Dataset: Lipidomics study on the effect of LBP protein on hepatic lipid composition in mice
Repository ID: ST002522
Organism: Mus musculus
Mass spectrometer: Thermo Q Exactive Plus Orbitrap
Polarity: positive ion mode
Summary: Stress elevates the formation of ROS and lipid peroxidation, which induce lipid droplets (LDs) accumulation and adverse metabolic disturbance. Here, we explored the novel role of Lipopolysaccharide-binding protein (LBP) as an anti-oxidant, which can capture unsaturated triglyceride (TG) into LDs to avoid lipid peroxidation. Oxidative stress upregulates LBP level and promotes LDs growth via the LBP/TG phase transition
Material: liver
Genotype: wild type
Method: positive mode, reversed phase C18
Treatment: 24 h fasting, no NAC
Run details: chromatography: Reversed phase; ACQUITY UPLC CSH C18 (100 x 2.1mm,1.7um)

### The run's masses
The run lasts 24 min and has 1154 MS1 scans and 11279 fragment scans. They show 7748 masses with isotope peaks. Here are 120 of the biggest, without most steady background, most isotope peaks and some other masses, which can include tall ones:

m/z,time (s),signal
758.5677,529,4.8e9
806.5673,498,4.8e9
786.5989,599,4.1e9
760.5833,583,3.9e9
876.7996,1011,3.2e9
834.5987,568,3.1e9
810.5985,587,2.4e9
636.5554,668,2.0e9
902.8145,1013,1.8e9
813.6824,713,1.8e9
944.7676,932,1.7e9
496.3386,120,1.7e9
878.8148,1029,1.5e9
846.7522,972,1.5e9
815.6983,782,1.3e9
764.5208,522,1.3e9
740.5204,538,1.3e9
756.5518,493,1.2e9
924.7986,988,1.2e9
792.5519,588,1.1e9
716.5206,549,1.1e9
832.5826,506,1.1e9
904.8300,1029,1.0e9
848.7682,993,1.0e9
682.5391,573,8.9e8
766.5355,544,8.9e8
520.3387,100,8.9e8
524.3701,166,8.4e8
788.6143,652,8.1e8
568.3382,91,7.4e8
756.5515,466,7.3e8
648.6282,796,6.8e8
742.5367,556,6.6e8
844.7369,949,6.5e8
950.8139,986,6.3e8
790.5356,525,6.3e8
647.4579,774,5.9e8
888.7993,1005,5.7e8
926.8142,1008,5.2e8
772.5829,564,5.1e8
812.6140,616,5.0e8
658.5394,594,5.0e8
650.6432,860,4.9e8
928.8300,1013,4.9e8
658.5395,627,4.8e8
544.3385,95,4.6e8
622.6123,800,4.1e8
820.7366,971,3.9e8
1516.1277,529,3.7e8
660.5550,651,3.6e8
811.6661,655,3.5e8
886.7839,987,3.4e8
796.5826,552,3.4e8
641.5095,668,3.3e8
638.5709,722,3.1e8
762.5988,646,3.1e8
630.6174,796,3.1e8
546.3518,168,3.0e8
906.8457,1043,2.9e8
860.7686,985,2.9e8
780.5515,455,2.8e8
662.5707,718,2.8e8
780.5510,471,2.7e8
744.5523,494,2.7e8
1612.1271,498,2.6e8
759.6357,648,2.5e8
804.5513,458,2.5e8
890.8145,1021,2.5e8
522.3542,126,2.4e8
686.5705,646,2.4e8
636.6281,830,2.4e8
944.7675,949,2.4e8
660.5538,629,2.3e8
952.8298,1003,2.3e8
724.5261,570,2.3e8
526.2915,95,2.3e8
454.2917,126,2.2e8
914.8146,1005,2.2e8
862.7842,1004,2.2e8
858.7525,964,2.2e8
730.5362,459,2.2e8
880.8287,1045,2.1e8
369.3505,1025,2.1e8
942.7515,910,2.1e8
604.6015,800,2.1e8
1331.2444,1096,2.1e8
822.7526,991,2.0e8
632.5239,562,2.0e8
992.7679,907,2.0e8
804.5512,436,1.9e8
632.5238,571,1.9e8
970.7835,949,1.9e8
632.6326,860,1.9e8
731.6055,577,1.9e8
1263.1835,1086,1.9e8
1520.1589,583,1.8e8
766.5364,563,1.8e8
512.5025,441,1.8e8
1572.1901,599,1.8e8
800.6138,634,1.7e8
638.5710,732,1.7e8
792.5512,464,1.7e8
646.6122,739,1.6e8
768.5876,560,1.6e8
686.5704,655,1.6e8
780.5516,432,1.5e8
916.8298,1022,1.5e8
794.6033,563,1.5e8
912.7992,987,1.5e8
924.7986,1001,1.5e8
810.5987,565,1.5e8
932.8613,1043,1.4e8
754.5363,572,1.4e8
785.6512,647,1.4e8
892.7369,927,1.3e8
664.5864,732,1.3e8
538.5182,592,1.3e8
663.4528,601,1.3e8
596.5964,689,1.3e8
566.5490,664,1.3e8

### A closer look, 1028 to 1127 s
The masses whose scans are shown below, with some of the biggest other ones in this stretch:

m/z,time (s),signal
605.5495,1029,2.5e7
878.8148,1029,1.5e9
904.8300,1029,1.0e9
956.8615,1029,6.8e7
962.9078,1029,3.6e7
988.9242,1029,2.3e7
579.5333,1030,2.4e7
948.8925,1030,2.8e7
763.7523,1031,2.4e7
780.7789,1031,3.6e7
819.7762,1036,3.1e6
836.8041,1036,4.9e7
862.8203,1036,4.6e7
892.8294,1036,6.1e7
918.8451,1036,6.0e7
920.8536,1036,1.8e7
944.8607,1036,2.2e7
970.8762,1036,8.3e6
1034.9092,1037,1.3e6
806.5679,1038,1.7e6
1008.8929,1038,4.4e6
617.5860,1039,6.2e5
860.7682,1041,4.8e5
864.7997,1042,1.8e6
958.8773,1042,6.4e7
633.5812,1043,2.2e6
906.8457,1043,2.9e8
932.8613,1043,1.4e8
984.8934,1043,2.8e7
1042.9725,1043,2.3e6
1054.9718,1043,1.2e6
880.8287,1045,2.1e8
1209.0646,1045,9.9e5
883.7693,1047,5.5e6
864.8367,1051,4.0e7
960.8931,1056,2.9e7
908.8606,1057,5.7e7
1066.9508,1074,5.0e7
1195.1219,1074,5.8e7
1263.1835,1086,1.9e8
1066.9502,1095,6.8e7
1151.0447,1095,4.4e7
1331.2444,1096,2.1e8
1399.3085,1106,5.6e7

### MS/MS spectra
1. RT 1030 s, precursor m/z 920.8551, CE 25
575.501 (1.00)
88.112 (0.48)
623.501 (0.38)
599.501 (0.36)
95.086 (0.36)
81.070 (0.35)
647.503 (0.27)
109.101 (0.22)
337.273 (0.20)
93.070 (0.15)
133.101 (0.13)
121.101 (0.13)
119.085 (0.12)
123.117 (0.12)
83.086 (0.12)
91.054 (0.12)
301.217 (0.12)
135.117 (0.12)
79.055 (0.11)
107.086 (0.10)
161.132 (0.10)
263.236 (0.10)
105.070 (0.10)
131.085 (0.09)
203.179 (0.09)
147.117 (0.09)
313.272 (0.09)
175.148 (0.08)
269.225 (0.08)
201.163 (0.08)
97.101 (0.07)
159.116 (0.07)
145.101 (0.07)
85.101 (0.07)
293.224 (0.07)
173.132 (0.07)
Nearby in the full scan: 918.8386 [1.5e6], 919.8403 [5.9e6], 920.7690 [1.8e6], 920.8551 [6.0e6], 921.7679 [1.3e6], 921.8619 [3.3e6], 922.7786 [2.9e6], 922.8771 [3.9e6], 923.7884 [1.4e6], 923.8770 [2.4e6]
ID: Tentative composition C58H112NO6+. What was isolated is the M+2 isotope of that ion. Confidence 0.80.

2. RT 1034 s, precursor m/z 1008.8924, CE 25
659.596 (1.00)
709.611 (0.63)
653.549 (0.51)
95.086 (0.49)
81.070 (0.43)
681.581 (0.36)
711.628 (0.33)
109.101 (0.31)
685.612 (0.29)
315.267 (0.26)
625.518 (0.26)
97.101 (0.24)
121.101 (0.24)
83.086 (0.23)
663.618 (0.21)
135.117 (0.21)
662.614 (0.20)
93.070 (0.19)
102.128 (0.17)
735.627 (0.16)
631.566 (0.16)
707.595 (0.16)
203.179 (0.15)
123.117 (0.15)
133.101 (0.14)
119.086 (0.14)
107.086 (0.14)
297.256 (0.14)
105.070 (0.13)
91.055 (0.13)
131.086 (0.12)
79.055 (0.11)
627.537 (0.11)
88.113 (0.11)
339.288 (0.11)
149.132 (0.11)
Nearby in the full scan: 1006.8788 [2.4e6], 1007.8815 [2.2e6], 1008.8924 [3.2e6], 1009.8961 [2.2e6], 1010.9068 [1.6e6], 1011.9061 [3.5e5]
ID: The ion is C65H118NO6+. Confidence 0.99. Likely class: Glycerolipids.

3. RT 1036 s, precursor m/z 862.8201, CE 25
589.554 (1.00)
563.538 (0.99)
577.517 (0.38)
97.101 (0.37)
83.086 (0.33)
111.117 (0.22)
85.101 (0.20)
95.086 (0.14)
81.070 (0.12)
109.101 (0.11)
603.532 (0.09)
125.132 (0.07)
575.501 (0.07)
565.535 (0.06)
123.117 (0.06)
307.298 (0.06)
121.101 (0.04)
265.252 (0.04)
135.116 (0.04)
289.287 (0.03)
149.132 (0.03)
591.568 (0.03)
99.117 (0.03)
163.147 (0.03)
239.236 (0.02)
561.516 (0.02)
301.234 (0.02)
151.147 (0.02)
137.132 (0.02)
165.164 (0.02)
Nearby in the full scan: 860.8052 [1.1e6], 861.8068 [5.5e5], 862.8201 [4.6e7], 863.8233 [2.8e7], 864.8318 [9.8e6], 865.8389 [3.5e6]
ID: Ion C55H108NO5+, likely [M+NH4]+ of C55H104O5; structure open. Confidence 0.99. Likely class: Glycerolipids.

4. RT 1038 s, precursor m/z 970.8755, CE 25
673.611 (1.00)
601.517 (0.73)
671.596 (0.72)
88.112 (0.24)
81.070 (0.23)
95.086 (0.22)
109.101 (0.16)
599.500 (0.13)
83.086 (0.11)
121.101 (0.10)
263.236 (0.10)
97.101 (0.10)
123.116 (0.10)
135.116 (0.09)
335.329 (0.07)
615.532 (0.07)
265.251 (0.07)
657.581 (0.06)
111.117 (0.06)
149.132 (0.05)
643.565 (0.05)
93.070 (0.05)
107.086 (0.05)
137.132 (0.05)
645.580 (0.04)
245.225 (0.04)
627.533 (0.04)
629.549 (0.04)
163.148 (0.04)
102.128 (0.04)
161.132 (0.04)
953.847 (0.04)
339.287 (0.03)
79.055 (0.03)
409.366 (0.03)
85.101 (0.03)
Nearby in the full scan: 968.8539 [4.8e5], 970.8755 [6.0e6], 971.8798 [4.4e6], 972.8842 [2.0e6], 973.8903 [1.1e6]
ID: The ion is C62H116NO6+. Confidence 0.92. Likely class: Glycerolipids.

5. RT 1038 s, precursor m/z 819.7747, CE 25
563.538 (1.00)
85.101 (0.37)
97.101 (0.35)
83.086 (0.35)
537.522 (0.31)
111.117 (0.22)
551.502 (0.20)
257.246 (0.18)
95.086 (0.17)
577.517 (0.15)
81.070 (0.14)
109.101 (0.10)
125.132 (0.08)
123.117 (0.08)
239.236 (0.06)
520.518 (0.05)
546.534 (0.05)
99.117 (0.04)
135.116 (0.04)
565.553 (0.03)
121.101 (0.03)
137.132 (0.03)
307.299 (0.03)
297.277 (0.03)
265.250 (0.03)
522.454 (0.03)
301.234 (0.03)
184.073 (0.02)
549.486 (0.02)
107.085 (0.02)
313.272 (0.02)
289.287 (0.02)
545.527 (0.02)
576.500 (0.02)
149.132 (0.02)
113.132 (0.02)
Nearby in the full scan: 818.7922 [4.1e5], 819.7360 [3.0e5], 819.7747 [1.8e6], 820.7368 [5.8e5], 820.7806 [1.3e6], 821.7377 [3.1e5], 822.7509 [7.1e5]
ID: The ion is C53H103O5+. Confidence 0.99. Likely class: Glycerolipids.

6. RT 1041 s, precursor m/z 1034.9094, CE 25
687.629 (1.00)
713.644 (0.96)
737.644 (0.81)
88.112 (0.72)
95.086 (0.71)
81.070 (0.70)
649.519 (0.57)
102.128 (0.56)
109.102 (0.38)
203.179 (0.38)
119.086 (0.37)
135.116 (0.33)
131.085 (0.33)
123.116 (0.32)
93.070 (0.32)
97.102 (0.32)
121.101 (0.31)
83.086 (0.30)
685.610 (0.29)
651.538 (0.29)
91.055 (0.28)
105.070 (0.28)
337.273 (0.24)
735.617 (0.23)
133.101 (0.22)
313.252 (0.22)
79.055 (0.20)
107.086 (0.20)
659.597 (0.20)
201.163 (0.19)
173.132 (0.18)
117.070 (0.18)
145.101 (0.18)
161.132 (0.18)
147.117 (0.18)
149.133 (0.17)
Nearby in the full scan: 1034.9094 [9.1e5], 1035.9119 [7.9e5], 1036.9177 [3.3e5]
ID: The ion is C67H120NO6+. Confidence 0.93. Likely class: Glycerolipids.

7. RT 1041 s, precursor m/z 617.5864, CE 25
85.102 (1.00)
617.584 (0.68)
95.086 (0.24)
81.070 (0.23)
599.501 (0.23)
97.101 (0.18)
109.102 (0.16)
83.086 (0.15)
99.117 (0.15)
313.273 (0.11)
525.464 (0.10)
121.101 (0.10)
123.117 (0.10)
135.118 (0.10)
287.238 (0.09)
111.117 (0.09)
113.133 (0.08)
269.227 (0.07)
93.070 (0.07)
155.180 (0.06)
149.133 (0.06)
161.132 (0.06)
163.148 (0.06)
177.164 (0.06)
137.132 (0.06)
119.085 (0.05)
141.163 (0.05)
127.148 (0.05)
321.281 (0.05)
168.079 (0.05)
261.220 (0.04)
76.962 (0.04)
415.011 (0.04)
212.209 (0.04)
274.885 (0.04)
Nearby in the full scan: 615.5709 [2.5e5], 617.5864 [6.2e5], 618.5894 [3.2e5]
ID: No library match. Candidate ion formulas, none certain: C41H77O3+, score 0.81. Top candidate: [M+H]+ of C41H76O3. Small ions: 109.102 C8H13+, 97.101 C7H13+, 95.086 C7H11+, 85.102 C6H13+, 81.070 C6H9+.

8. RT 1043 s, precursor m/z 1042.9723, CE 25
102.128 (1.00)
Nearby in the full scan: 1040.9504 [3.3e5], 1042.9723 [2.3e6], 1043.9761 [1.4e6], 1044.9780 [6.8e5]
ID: The ion is C67H128NO6+. Confidence 0.90. Likely class: Glycerolipids.

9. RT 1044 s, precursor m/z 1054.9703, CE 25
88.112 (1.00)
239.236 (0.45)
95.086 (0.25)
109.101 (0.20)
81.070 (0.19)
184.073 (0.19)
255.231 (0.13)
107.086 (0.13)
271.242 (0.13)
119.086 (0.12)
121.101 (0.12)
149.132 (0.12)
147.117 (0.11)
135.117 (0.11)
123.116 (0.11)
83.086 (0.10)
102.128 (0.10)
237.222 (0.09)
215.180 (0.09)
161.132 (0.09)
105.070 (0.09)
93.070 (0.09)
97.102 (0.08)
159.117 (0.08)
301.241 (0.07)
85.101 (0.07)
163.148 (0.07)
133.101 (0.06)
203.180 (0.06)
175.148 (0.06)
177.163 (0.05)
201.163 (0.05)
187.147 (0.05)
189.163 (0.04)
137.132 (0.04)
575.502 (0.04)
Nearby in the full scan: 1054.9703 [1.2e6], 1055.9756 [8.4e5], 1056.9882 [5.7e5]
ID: Tentative composition C68H128NO6+. Confidence 0.76. Likely class: Glycerolipids.

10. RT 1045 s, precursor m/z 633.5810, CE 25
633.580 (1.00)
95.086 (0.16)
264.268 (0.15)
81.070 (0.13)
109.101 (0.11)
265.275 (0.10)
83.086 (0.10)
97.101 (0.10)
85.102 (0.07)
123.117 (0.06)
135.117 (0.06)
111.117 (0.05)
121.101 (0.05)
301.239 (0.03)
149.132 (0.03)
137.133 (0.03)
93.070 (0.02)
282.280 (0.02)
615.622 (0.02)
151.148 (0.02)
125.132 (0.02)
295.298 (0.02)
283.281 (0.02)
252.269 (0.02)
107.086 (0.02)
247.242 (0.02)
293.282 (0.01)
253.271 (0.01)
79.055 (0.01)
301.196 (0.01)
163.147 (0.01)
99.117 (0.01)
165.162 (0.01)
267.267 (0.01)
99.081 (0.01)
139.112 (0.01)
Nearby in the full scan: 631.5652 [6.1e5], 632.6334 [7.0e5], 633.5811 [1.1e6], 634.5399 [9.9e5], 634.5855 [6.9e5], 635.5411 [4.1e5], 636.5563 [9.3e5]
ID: Ion C41H77O4+, likely [M+H-H2O]+ of C41H78O5; structure open. Confidence 0.87. Likely class: Glycerolipids. A better scan would help confirm this.

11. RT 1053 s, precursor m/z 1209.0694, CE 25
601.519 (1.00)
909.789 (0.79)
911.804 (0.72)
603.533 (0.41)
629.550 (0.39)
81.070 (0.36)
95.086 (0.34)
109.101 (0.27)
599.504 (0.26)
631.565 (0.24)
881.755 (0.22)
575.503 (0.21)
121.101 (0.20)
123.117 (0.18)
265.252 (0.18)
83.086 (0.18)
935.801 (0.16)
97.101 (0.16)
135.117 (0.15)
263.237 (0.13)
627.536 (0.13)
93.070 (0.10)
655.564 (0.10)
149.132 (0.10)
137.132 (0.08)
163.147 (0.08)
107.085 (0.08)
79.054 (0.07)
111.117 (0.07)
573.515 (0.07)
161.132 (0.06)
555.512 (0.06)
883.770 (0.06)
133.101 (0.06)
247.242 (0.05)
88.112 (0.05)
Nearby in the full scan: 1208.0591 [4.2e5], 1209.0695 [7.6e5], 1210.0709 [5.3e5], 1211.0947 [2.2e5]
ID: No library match. No confident formula. Small ions: 123.117 C9H15+, 121.101 C9H13+, 109.101 C8H13+, 95.086 C7H11+, 81.070 C6H9+.

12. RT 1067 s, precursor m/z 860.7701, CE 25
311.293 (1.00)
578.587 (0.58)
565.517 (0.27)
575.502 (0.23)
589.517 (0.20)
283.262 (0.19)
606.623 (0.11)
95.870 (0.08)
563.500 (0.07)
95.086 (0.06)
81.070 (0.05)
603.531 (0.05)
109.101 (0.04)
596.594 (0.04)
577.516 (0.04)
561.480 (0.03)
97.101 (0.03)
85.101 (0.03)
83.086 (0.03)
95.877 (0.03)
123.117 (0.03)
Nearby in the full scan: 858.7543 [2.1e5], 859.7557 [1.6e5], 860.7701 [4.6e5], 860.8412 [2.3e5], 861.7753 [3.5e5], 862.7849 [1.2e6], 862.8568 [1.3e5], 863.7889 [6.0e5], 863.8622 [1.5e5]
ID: The ion is C54H102NO6+. A better scan would help confirm this.

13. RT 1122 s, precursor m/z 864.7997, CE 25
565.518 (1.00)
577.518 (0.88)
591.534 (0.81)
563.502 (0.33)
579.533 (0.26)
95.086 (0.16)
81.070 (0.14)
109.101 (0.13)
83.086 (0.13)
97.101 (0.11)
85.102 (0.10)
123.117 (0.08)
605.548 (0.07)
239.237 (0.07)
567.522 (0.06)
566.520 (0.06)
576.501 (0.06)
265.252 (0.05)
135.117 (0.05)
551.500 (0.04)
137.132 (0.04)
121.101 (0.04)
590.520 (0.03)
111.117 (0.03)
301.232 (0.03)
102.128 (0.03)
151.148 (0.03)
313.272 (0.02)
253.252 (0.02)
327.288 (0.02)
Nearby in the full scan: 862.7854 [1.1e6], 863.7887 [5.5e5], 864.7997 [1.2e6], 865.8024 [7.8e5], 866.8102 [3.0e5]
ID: [M+NH4]+ of TG 51:1, C54H102O6 (rule-based lipid annotation).

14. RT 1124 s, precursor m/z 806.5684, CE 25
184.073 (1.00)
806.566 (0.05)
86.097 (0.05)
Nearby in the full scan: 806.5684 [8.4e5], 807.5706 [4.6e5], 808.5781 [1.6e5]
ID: Lipid PC 38:6 (C46H80NO8P, [M+H]+); chains and positions are not fixed. Confidence 0.96.

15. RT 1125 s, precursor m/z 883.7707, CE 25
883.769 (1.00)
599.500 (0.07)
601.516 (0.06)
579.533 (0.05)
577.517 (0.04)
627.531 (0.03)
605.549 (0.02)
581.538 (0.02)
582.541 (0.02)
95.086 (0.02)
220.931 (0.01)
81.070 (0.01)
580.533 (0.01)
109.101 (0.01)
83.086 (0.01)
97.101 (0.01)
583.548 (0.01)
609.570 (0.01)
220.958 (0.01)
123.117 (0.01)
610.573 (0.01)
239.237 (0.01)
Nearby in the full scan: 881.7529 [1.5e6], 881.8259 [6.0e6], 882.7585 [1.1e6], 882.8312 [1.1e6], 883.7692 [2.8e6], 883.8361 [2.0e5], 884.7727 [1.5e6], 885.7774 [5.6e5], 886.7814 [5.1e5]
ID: Ion C55H104NaO6+, likely [M+Na]+ of C55H104O6; structure open. Confidence 0.98. Likely class: Glycerolipids.

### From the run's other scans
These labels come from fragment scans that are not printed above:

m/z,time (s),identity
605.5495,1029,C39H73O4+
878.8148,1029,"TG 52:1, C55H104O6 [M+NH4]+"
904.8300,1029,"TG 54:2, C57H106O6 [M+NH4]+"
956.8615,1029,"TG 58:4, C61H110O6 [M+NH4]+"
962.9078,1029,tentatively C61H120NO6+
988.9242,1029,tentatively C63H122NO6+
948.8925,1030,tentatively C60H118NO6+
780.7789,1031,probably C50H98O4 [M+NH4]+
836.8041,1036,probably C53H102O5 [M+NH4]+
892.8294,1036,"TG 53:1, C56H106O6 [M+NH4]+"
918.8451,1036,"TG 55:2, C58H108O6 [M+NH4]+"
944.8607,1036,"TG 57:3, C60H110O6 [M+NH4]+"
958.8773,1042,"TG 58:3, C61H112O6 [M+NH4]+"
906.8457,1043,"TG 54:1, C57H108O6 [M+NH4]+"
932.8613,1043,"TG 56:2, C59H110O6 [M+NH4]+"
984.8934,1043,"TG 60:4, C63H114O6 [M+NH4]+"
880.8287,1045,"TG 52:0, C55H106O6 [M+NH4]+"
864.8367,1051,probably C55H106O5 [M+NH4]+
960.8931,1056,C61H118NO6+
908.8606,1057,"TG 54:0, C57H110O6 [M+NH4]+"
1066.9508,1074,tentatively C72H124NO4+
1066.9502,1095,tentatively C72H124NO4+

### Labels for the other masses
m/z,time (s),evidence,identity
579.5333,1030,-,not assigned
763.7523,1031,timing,probably [M+H]+ of the molecule that gives 780.7789 (C50H98O4)
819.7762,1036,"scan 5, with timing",probably [M+H]+ of the molecule that gives 836.8041 (C53H102O5)
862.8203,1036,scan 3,probably C55H104O5 [M+NH4]+
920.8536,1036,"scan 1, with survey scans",probably an isotope peak of 918.8451
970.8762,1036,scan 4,C62H116NO6+
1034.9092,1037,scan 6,C67H120NO6+
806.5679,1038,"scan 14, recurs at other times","PC 38:6, C46H80NO8P [M+H]+ (perhaps background, or a peak's tail)"
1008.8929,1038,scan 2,C65H118NO6+
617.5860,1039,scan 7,not assigned
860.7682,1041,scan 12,probably C54H102NO6+
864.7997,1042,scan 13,"TG 51:1, C54H102O6 [M+NH4]+"
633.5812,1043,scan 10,probably C41H78O5 [M+H-H2O]+
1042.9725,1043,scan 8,C67H128NO6+
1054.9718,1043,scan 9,tentatively C68H128NO6+
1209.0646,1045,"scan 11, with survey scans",probably an isotope peak of 1208.0562
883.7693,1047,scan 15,probably C55H104O6 [M+Na]+
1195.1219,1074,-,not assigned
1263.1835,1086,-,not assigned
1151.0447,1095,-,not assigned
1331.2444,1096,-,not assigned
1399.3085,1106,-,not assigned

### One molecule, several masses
- At 1031 s, 2 masses probably come from one molecule, C50H98O4: 780.7789 [M+NH4]+ and 763.7523 [M+H]+.
- At 1036 s, 2 masses probably come from one molecule, C53H102O5: 836.8041 [M+NH4]+ and 819.7762 [M+H]+.